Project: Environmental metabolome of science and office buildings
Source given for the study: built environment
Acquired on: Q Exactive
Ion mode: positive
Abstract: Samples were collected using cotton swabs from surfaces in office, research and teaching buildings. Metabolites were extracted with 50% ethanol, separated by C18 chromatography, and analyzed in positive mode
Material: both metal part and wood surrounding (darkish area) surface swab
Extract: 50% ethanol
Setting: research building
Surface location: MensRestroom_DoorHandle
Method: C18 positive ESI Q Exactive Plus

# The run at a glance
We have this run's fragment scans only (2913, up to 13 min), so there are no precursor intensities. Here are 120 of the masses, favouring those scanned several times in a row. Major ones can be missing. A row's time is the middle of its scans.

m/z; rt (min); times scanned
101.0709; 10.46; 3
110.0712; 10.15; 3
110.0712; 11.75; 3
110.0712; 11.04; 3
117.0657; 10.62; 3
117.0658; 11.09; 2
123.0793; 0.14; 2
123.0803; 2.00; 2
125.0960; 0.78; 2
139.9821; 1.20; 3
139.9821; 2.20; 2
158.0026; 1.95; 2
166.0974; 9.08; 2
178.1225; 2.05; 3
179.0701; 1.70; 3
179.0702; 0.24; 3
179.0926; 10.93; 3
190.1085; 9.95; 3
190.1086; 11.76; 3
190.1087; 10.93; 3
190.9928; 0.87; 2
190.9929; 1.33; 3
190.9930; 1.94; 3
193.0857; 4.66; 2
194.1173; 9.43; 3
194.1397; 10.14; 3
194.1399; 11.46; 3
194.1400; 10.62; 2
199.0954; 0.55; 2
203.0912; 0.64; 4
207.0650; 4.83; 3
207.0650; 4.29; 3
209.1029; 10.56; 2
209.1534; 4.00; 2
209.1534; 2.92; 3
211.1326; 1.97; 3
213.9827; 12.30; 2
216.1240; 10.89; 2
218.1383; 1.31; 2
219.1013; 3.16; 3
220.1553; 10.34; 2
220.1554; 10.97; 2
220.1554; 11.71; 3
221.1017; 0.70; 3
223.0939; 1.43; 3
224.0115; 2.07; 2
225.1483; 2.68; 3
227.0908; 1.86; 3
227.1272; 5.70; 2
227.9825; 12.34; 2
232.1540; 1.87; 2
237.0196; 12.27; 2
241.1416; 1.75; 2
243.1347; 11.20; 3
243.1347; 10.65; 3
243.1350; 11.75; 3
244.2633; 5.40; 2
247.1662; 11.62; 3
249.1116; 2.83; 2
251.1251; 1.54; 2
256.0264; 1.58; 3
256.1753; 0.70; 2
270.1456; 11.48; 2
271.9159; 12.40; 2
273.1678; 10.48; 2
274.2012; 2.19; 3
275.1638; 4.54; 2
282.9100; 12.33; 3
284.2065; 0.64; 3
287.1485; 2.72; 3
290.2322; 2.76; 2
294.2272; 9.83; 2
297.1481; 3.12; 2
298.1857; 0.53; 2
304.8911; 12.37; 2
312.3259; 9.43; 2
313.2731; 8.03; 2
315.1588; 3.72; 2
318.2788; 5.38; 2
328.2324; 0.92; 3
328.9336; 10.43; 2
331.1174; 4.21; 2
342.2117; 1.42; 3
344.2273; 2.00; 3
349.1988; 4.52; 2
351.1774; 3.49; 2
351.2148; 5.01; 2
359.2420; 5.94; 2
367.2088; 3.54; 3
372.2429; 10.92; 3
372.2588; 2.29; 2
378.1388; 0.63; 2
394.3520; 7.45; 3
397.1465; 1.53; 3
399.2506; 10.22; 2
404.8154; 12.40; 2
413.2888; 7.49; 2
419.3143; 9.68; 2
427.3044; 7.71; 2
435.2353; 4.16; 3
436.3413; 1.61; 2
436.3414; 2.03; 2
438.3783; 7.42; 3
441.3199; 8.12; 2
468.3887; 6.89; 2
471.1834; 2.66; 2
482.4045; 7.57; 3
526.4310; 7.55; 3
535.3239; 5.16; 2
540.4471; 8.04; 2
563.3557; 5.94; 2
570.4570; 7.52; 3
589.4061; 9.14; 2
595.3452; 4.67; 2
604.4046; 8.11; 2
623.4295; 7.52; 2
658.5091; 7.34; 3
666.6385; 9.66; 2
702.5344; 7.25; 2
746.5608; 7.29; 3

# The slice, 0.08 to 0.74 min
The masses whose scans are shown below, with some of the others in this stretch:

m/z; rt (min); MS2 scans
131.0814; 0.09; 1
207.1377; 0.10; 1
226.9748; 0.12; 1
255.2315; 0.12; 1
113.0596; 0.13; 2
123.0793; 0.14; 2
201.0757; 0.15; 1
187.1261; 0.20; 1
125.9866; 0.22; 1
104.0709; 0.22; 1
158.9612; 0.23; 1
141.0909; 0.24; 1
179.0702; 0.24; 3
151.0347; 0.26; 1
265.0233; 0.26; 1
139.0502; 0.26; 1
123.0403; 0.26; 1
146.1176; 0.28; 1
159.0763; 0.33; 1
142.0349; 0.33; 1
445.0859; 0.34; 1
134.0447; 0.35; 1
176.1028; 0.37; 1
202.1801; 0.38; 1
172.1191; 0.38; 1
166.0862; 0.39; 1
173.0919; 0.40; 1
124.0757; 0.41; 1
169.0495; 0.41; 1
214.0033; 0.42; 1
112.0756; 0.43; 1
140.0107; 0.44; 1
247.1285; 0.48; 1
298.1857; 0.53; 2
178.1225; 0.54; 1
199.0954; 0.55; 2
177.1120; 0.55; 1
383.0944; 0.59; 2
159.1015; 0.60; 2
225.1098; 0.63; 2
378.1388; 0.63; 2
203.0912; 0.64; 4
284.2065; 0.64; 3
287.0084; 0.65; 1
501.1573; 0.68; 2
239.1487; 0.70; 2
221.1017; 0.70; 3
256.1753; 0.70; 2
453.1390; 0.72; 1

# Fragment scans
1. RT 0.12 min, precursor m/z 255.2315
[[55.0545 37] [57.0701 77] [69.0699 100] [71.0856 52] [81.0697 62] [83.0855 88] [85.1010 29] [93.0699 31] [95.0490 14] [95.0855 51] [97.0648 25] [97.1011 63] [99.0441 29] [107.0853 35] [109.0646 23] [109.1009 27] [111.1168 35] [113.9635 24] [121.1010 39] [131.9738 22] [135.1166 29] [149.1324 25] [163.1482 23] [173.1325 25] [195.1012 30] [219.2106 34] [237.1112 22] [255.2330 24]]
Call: Ion formula C16H31O2+; adduct and structure open. Likely class: Fatty Acyls.
Peak formulas, by exact mass: 55.0545: C4H7+; 57.0701: C4H9+; 69.0699: C5H9+; 71.0856: C5H11+; 81.0697: C6H9+; 83.0855: C6H11+; 85.1010: C6H13+; 93.0699: C7H9+; 95.0490: C6H7O+; 95.0855: C7H11+; 97.0648: C6H9O+; 97.1011: C7H13+; 99.0441: C5H7O2+; 107.0853: C8H11+; 109.0646: C7H9O+; 109.1009: C8H13+; 111.1168: C8H15+; 121.1010: C9H13+; 135.1166: C10H15+; 219.2106: C16H27+ (2 H2O lost); 255.2330: C16H31O2+ (precursor)

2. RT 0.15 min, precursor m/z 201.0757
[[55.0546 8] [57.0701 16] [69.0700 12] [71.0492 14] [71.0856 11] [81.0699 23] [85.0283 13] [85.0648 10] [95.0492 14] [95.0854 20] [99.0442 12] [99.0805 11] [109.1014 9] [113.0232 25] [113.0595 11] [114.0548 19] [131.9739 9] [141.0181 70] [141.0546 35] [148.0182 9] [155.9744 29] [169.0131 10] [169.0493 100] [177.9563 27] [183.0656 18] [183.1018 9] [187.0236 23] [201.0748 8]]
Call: Ion formula C9H13O5+; adduct and structure open.
Peak formulas, by exact mass: 55.0546: C4H7+; 57.0701: C4H9+; 69.0700: C5H9+; 71.0492: C4H7O+; 71.0856: C5H11+; 81.0699: C6H9+; 85.0283: C4H5O2+; 85.0648: C5H9O+; 95.0492: C6H7O+; 95.0854: C7H11+; 99.0442: C5H7O2+; 99.0805: C6H11O+; 113.0232: C5H5O3+ (C4H8O2 lost); 113.0595: C6H9O2+ (C3H4O3 lost); 141.0181: C6H5O4+ (C3H8O lost); 141.0546: C7H9O3+ (C2H4O2 lost); 169.0493: C8H9O4+ (CH4O lost); 183.0656: C9H11O4+ (H2O lost); 201.0748: C9H13O5+ (precursor)

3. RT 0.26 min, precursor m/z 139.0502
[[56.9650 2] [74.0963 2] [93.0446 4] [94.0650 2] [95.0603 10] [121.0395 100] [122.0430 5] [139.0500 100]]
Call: Neutral formula C6H6N2O2 ([M+H]+); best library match Urocanic acid, SMILES O=C(O)C=Cc1cnc[nH]1.
Peak formulas, by exact mass: 93.0446: C5H5N2+ (CH2O2 lost); 95.0603: C5H7N2+ (CO2 lost); 121.0395: C6H5N2O+ (H2O lost); 139.0500: C6H7N2O2+ (precursor)

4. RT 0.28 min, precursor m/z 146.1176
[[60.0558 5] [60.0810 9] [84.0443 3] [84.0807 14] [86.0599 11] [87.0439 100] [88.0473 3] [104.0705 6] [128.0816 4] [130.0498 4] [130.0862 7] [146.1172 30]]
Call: Ion formula C7H16NO2+; adduct and structure open.
Peak formulas, by exact mass: 60.0810: C3H10N+ (C4H6O2 lost); 84.0807: C5H10N+ (C2H6O2 lost); 86.0599: C4H8NO+ (C3H8O lost); 87.0439: C4H7O2+ (C3H9N lost); 104.0705: C4H10NO2+ (C3H6 lost); 130.0862: C6H12NO2+ (CH4 lost); 146.1172: C7H16NO2+ (precursor)

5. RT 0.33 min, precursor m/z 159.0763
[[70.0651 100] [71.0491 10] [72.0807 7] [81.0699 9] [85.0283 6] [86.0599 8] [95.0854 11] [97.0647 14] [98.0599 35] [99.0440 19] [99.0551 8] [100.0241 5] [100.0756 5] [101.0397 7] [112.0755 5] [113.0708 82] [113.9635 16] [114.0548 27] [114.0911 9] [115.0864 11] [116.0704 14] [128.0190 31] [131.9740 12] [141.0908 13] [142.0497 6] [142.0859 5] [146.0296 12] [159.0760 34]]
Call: Ion formula C6H11N2O3+; adduct and structure open.
Peak formulas, by exact mass: 70.0651: C4H8N+ (C2H3NO3 lost); 71.0491: C4H7O+ (C2H4N2O2 lost); 72.0807: C4H10N+ (C2HNO3 lost); 85.0283: C4H5O2+ (C2H6N2O lost); 86.0599: C4H8NO+ (C2H3NO2 lost); 98.0599: C5H8NO+ (CH3NO2 lost); 99.0440: C5H7O2+ (CH4N2O lost); 99.0551: C4H7N2O+ (C2H4O2 lost); 100.0756: C5H10NO+ (CHNO2 lost); 113.0708: C5H9N2O+ (CH2O2 lost); 114.0548: C5H8NO2+ (CH3NO lost); 115.0864: C5H11N2O+ (CO2 lost); 116.0704: C5H10NO2+ (HNCO lost); 142.0497: C6H8NO3+ (NH3 lost); 159.0760: C6H11N2O3+ (precursor)

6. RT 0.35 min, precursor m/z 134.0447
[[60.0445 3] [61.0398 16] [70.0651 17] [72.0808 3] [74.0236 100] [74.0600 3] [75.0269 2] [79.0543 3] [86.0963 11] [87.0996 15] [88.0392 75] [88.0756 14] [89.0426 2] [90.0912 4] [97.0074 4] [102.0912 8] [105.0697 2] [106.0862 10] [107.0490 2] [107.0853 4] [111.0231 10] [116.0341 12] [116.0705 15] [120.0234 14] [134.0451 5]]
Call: Best structure, with high confidence: Aspartic acid, NC(CC(=O)O)C(=O)O (C4H7NO4, [M+H]+). Likely class: Carboxylic acids and derivatives.
Peak formulas, by exact mass: 74.0236: C2H4NO2+ (C2H4O2 lost); 88.0392: C3H6NO2+ (CH2O2 lost); 116.0341: C4H6NO3+ (H2O lost); 134.0451: C4H8NO4+ (precursor)
Chance of each structure for C4H7NO4 [M+H]+: 0.93 Aspartic acid, NC(CC(=O)O)C(=O)O; 0.07 something else

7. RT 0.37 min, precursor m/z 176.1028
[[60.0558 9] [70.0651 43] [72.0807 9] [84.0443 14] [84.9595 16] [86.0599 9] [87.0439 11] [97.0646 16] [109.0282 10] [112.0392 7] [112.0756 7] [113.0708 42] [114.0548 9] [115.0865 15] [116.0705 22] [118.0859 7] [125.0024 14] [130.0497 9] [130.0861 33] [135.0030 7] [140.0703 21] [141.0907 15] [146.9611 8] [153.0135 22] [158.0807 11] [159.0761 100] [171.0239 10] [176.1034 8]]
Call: Likely formula C6H13N3O3 ([M+H]+, ion C6H14N3O3+). Likely class: Carboxylic acids and derivatives.
Peak formulas, by exact mass: 70.0651: C4H8N+; 72.0807: C4H10N+; 84.0443: C4H6NO+ (C2H8N2O2 lost); 86.0599: C4H8NO+ (C2H6N2O2 lost); 87.0439: C4H7O2+ (C2H7N3O lost); 112.0392: C5H6NO2+; 113.0708: C5H9N2O+ (CH5NO2 lost); 114.0548: C5H8NO2+ (CH6N2O lost); 115.0865: C5H11N2O+ (CH3NO2 lost); 116.0705: C5H10NO2+ (CH4N2O lost); 118.0859: C5H12NO2+ (CH2N2O lost); 130.0497: C5H8NO3+ (CH6N2 lost); 159.0761: C6H11N2O3+ (NH3 lost); 176.1034: C6H14N3O3+ (precursor)
Chance of each structure for C6H13N3O3 [M+H]+: 0.35 Citrulline, NC(=O)NCCCC(N)C(=O)O; 0.07 2-amino-3-(carbamoylamino)pentanoic acid, CCC(NC(N)=O)C(N)C(=O)O; 0.58 something else

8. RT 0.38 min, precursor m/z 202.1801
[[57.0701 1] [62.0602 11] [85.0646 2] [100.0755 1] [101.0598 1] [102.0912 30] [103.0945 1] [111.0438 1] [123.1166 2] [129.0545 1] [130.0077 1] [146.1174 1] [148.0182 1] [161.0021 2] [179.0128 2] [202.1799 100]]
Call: [M+H]+ of 4-Hydroxy-1-(2-hydroxyethyl)-2,2,6,6-tetramethylpiperidine (C11H23NO2); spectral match. CC1(C)CC(O)CC(C)(C)N1CCO.
Peak formulas, by exact mass: 62.0602: C2H8NO+; 85.0646: C5H9O+; 102.0912: C5H12NO+; 123.1166: C9H15+; 146.1174: C7H16NO2+ (C4H8 lost); 202.1799: C11H24NO2+ (precursor)

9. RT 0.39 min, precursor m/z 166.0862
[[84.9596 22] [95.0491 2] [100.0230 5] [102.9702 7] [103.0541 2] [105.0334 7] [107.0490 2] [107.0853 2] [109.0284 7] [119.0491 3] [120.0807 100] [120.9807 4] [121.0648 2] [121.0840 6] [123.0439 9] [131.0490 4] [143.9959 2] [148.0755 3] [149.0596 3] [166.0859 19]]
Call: Ion formula C9H12NO2+; adduct and structure open. Likely class: Carboxylic acids and derivatives.
Peak formulas, by exact mass: 105.0334: C7H5O+ (C2H7NO lost); 109.0284: C6H5O2+ (C3H7N lost); 120.0807: C8H10N+ (CH2O2 lost); 123.0439: C7H7O2+ (C2H5N lost); 166.0859: C9H12NO2+ (precursor)

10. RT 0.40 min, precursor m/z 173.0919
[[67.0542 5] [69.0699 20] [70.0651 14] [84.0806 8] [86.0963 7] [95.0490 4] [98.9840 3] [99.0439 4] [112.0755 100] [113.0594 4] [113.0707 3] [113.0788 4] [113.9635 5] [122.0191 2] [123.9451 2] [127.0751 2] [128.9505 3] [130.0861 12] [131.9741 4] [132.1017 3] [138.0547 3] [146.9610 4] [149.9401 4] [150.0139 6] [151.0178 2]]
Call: Ion formula C7H13N2O3+; adduct and structure open.
Peak formulas, by exact mass: 67.0542: C5H7+; 69.0699: C5H9+; 70.0651: C4H8N+; 84.0806: C5H10N+ (C2H3NO3 lost); 86.0963: C5H12N+ (C2HNO3 lost); 112.0755: C6H10NO+ (CH3NO2 lost); 113.0594: C6H9O2+ (CH4N2O lost); 130.0861: C6H12NO2+ (HNCO lost)

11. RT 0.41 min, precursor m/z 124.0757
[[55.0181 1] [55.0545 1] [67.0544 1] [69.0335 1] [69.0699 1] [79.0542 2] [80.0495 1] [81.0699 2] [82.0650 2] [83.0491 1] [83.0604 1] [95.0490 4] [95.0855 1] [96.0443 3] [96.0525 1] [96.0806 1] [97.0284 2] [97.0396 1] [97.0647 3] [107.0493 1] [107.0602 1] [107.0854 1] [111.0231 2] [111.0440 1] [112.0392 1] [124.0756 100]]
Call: Ion formula C7H10NO+; adduct and structure open.
Peak formulas, by exact mass: 55.0181: C3H3O+ (C4H7N lost); 55.0545: C4H7+ (C3H3NO lost); 67.0544: C5H7+ (C2H3NO lost); 69.0335: C4H5O+ (C3H5N lost); 69.0699: C5H9+ (C2HNO lost); 79.0542: C6H7+ (CH3NO lost); 80.0495: C5H6N+ (C2H4O lost); 81.0699: C6H9+ (HNCO lost); 82.0650: C5H8N+ (C2H2O lost); 83.0491: C5H7O+ (C2H3N lost); 95.0490: C6H7O+ (CH3N lost); 96.0443: C5H6NO+ (C2H4 lost); 96.0806: C6H10N+ (CO lost); 97.0647: C6H9O+ (HCN lost); 107.0493: C7H7O+ (NH3 lost); 124.0756: C7H10NO+ (precursor)

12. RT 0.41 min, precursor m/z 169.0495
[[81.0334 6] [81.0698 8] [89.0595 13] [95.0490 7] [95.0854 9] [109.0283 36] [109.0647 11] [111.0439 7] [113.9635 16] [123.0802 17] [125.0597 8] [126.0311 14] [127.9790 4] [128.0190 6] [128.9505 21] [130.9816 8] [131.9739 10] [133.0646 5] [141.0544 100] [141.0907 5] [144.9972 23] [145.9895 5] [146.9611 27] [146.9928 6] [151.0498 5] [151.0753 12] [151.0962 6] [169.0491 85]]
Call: Likely formula C8H8O4 ([M+H]+, ion C8H9O4+).
Peak formulas, by exact mass: 81.0334: C5H5O+ (C3H4O3 lost); 81.0698: C6H9+ (C2O4 lost); 95.0490: C6H7O+ (C2H2O3 lost); 109.0283: C6H5O2+ (C2H4O2 lost); 111.0439: C6H7O2+ (C2H2O2 lost); 125.0597: C7H9O2+ (CO2 lost); 126.0311: C6H6O3+•; 141.0544: C7H9O3+ (CO lost); 169.0491: C8H9O4+ (precursor)
Chance of each structure for C8H8O4 [M+H]+: 0.09 2,6-Dimethoxyquinone, COC1=CC(=O)C=C(OC)C1=O; 0.05 2,5-dihydroxy-4-methoxybenzaldehyde, COc1cc(O)c(C=O)cc1O; 0.86 something else

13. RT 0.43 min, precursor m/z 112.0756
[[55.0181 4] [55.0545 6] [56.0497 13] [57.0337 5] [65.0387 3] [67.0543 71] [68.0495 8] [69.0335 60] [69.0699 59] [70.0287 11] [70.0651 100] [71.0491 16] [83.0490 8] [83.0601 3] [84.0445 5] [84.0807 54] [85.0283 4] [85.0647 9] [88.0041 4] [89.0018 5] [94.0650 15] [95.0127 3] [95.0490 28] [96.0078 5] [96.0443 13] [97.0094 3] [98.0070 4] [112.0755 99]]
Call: Ion formula C6H10NO+; adduct and structure open.
Peak formulas, by exact mass: 55.0545: C4H7+ (C2H3NO lost); 56.0497: C3H6N+ (C3H4O lost); 57.0337: C3H5O+ (C3H5N lost); 67.0543: C5H7+ (CH3NO lost); 68.0495: C4H6N+ (C2H4O lost); 69.0335: C4H5O+ (C2H5N lost); 69.0699: C5H9+ (HNCO lost); 70.0287: C3H4NO+ (C3H6 lost); 70.0651: C4H8N+ (C2H2O lost); 71.0491: C4H7O+ (C2H3N lost); 83.0490: C5H7O+ (CH3N lost); 84.0445: C4H6NO+ (C2H4 lost); 84.0807: C5H10N+ (CO lost); 85.0647: C5H9O+ (HCN lost); 94.0650: C6H8N+ (H2O lost); 95.0490: C6H7O+ (NH3 lost); 96.0443: C5H6NO+ (CH4 lost); 112.0755: C6H10NO+ (precursor)

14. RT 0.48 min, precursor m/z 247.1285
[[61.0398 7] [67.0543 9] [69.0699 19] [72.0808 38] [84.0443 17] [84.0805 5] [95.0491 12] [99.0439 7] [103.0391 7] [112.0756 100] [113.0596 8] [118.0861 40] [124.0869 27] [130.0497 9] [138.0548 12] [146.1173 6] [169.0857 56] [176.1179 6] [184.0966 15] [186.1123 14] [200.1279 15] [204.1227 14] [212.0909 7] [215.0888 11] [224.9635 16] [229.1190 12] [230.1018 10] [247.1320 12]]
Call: Likely formula C10H18N2O5 ([M+H]+, ion C10H19N2O5+).
Peak formulas, by exact mass: 67.0543: C5H7+; 69.0699: C5H9+; 72.0808: C4H10N+; 84.0443: C4H6NO+; 84.0805: C5H10N+; 95.0491: C6H7O+; 99.0439: C5H7O2+; 103.0391: C4H7O3+; 112.0756: C6H10NO+; 113.0596: C6H9O2+; 118.0861: C5H12NO2+; 130.0497: C5H8NO3+; 138.0548: C7H8NO2+; 146.1173: C7H16NO2+; 169.0857: C9H13O3+ (CH6N2O2 lost); 184.0966: C9H14NO3+ (CH5NO2 lost); 186.1123: C9H16NO3+ (CH3NO2 lost); 204.1227: C9H18NO4+ (HNCO lost); 212.0909: C10H14NO4+ (H2O + NH3 lost); 229.1190: C10H17N2O4+ (H2O lost); 230.1018: C10H16NO5+ (NH3 lost)
Chance of each structure for C10H18N2O5 [M+H]+: 0.10 gamma-glutamylvaline, CC(C)C(NC(=O)CCC(N)C(=O)O)C(=O)O; 0.90 something else

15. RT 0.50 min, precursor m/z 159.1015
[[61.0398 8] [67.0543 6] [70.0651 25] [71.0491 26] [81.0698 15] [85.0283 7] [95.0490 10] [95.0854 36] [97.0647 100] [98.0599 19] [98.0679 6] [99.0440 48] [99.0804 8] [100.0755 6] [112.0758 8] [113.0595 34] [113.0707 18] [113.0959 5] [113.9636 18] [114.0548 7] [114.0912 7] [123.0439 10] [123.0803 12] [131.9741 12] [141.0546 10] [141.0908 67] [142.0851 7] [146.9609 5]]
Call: Best formula C8H14O3 as [M+H]+; not identified further.
Peak formulas, by exact mass: 67.0543: C5H7+ (C3H8O3 lost); 71.0491: C4H7O+ (C4H8O2 lost); 81.0698: C6H9+ (C2H6O3 lost); 85.0283: C4H5O2+ (C4H10O lost); 95.0490: C6H7O+; 95.0854: C7H11+ (CH2O2 + H2O lost); 97.0647: C6H9O+ (C2H6O2 lost); 99.0440: C5H7O2+ (C3H8O lost); 99.0804: C6H11O+ (C2H4O2 lost); 113.0595: C6H9O2+ (C2H6O lost); 113.0959: C7H13O+ (CH2O2 lost); 123.0803: C8H11O+ (2 H2O lost); 141.0908: C8H13O2+ (H2O lost)

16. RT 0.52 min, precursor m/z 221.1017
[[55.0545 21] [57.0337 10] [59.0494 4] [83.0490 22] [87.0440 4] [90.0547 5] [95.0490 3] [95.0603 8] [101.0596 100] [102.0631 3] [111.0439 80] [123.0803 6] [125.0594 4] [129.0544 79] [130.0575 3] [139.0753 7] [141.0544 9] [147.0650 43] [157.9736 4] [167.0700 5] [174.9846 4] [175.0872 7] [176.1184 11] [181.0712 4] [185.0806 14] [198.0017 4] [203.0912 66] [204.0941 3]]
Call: Ion formula C9H17O6+; adduct and structure open.
Peak formulas, by exact mass: 55.0545: C4H7+; 57.0337: C3H5O+; 83.0490: C5H7O+; 101.0596: C5H9O2+; 111.0439: C6H7O2+; 123.0803: C8H11O+; 129.0544: C6H9O3+ (C3H8O3 lost); 139.0753: C8H11O2+; 141.0544: C7H9O3+; 147.0650: C6H11O4+ (C3H6O2 lost); 167.0700: C9H11O3+ (3 H2O lost); 185.0806: C9H13O4+ (2 H2O lost); 203.0912: C9H15O5+ (H2O lost)

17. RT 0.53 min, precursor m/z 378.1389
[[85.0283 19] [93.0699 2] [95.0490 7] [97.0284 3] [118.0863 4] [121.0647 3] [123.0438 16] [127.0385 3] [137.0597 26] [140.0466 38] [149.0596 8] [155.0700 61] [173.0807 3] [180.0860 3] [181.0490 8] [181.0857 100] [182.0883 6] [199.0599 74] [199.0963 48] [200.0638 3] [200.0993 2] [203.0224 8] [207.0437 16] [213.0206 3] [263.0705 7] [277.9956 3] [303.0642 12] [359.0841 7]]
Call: Glucosyringic acid, COc1cc(C(=O)O)cc(OC)c1OC1OC(CO)C(O)C(O)C1O or a close isomer (C15H20O10, [M+NH4]+). Likely class: Tannins.
Peak formulas, by exact mass: 85.0283: C4H5O2+; 95.0490: C6H7O+; 123.0438: C7H7O2+; 137.0597: C8H9O2+; 140.0466: C7H8O3+•; 149.0596: C9H9O2+; 155.0700: C8H11O3+; 181.0490: C9H9O4+; 181.0857: C10H13O3+; 199.0599: C9H11O5+; 199.0963: C10H15O4+
Chance of each structure for C15H20O10 [M+NH4]+: 0.34 Glucosyringic acid, COc1cc(C(=O)O)cc(OC)c1OC1OC(CO)C(O)C(O)C1O; 0.18 Benzoic acid + 1O, 2MeO, O-Hex, COc1cc(C(=O)OC2OC(CO)C(O)C(O)C2O)cc(OC)c1O; 0.48 something else

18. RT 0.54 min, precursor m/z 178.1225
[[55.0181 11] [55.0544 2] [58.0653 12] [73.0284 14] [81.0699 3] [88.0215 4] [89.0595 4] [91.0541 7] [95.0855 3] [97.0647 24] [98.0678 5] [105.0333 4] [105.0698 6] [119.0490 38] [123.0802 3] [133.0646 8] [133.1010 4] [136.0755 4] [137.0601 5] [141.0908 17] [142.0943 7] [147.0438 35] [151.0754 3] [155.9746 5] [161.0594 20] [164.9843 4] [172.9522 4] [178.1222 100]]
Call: Ion formula C11H16NO+; adduct and structure open.
Peak formulas, by exact mass: 55.0181: C3H3O+; 55.0544: C4H7+; 58.0653: C3H8N+; 81.0699: C6H9+ (C5H7NO lost); 91.0541: C7H7+ (C4H9NO lost); 95.0855: C7H11+ (C4H5NO lost); 97.0647: C6H9O+ (C5H7N lost); 105.0333: C7H5O+ (C4H11N lost); 105.0698: C8H9+ (C3H7NO lost); 119.0490: C8H7O+ (C3H9N lost); 123.0802: C8H11O+ (C3H5N lost); 133.0646: C9H9O+ (C2H7N lost); 133.1010: C10H13+ (CH3NO lost); 136.0755: C8H10NO+ (C3H6 lost); 178.1222: C11H16NO+ (precursor)
Chance of each structure for C11H16NO [M]+: 0.33 trimethyl(phenacyl)azanium, C[N+](C)(C)CC(=O)c1ccccc1; 0.67 something else

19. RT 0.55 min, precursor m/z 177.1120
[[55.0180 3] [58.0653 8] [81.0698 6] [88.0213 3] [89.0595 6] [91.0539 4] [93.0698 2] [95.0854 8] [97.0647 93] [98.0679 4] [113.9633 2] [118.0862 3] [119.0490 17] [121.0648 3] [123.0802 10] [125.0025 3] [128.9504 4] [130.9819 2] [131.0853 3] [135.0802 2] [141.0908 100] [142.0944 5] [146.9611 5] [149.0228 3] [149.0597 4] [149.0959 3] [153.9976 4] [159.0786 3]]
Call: Likely formula C8H16O4 ([M+H]+, ion C8H17O4+).
Peak formulas, by exact mass: 81.0698: C6H9+; 89.0595: C4H9O2+ (C4H8O2 lost); 95.0854: C7H11+; 97.0647: C6H9O+; 123.0802: C8H11O+ (3 H2O lost); 141.0908: C8H13O2+ (2 H2O lost)
Chance of each structure for C8H16O4 [M+H]+: 0.18 CC(O)C1(O)CCC(O)OC1C (in silico); 0.04 2,3-Dihydropyrenophorolic acid, CC(O)CCC(O)CCC(=O)O; 0.78 something else

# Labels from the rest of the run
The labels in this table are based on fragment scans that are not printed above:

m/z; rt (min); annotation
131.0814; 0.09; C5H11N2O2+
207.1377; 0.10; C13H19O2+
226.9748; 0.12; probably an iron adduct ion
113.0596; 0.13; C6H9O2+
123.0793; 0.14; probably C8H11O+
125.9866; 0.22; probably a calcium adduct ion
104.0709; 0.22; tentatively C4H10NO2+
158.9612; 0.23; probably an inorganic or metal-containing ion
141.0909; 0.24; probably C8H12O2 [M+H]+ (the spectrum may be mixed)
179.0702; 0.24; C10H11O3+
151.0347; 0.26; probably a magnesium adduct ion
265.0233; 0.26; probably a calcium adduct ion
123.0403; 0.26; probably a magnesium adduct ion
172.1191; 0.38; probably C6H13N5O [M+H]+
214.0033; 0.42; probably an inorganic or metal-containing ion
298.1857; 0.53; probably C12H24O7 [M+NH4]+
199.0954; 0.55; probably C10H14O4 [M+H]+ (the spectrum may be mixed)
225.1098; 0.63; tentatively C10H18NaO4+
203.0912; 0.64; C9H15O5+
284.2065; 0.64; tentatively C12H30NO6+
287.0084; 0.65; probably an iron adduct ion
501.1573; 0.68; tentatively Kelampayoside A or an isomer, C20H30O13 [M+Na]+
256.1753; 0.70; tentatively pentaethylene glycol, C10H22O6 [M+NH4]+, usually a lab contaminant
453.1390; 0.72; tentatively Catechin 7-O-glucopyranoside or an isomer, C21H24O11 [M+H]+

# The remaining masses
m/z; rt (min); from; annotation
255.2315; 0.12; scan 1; C16H31O2+
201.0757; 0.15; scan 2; C9H13O5+
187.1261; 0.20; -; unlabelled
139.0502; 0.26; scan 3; putatively Urocanic acid, C6H6N2O2 [M+H]+
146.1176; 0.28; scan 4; C7H16NO2+
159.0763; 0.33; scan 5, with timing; probably [M+H-NH3]+ of the molecule that gives 176.1028 (C6H13N3O3)
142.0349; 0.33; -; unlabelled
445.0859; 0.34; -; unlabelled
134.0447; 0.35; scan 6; Aspartic acid, C4H7NO4 [M+H]+
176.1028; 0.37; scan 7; probably C6H13N3O3 [M+H]+
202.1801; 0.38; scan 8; putatively 4-Hydroxy-1-(2-hydroxyethyl)-2,2,6,6-tetramethylpiperidine, C11H23NO2 [M+H]+, usually a lab contaminant
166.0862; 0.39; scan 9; C9H12NO2+
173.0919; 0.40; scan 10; C7H13N2O3+
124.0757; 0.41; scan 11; C7H10NO+
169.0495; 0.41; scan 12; probably C8H8O4 [M+H]+
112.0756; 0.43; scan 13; C6H10NO+
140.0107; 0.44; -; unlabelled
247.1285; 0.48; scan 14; probably C10H18N2O5 [M+H]+
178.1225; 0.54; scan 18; C11H16NO+
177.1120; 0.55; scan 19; probably C8H16O4 [M+H]+
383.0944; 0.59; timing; probably [M+Na]+ of the molecule that gives 378.1388 (Glucosyringic acid or an isomer)
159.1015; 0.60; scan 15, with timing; probably [M+H-H2O]+ of the molecule that gives 177.1120 (C8H16O4)
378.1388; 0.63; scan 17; Glucosyringic acid or an isomer, C15H20O10 [M+NH4]+
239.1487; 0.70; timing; probably [M+H]+ of the molecule that gives 256.1753 (tentatively pentaethylene glycol), usually a lab contaminant
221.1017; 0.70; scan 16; C9H17O6+

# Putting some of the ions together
- At 0.37 min, 2 masses probably come from one molecule, C6H13N3O3: 176.1028 [M+H]+ and 159.0763 [M+H-NH3]+.
- At 0.55 min, 2 masses probably come from one molecule, C8H16O4: 177.1120 [M+H]+ and 159.1015 [M+H-H2O]+.
- At 0.63 min, 2 masses probably come from one molecule, Glucosyringic acid or an isomer (C15H20O10): 378.1388 [M+NH4]+ and 383.0944 [M+Na]+.
- At 0.70 min, 2 masses probably come from one molecule, tentatively pentaethylene glycol (C10H22O6), usually a lab contaminant: 256.1753 [M+NH4]+ and 239.1487 [M+H]+.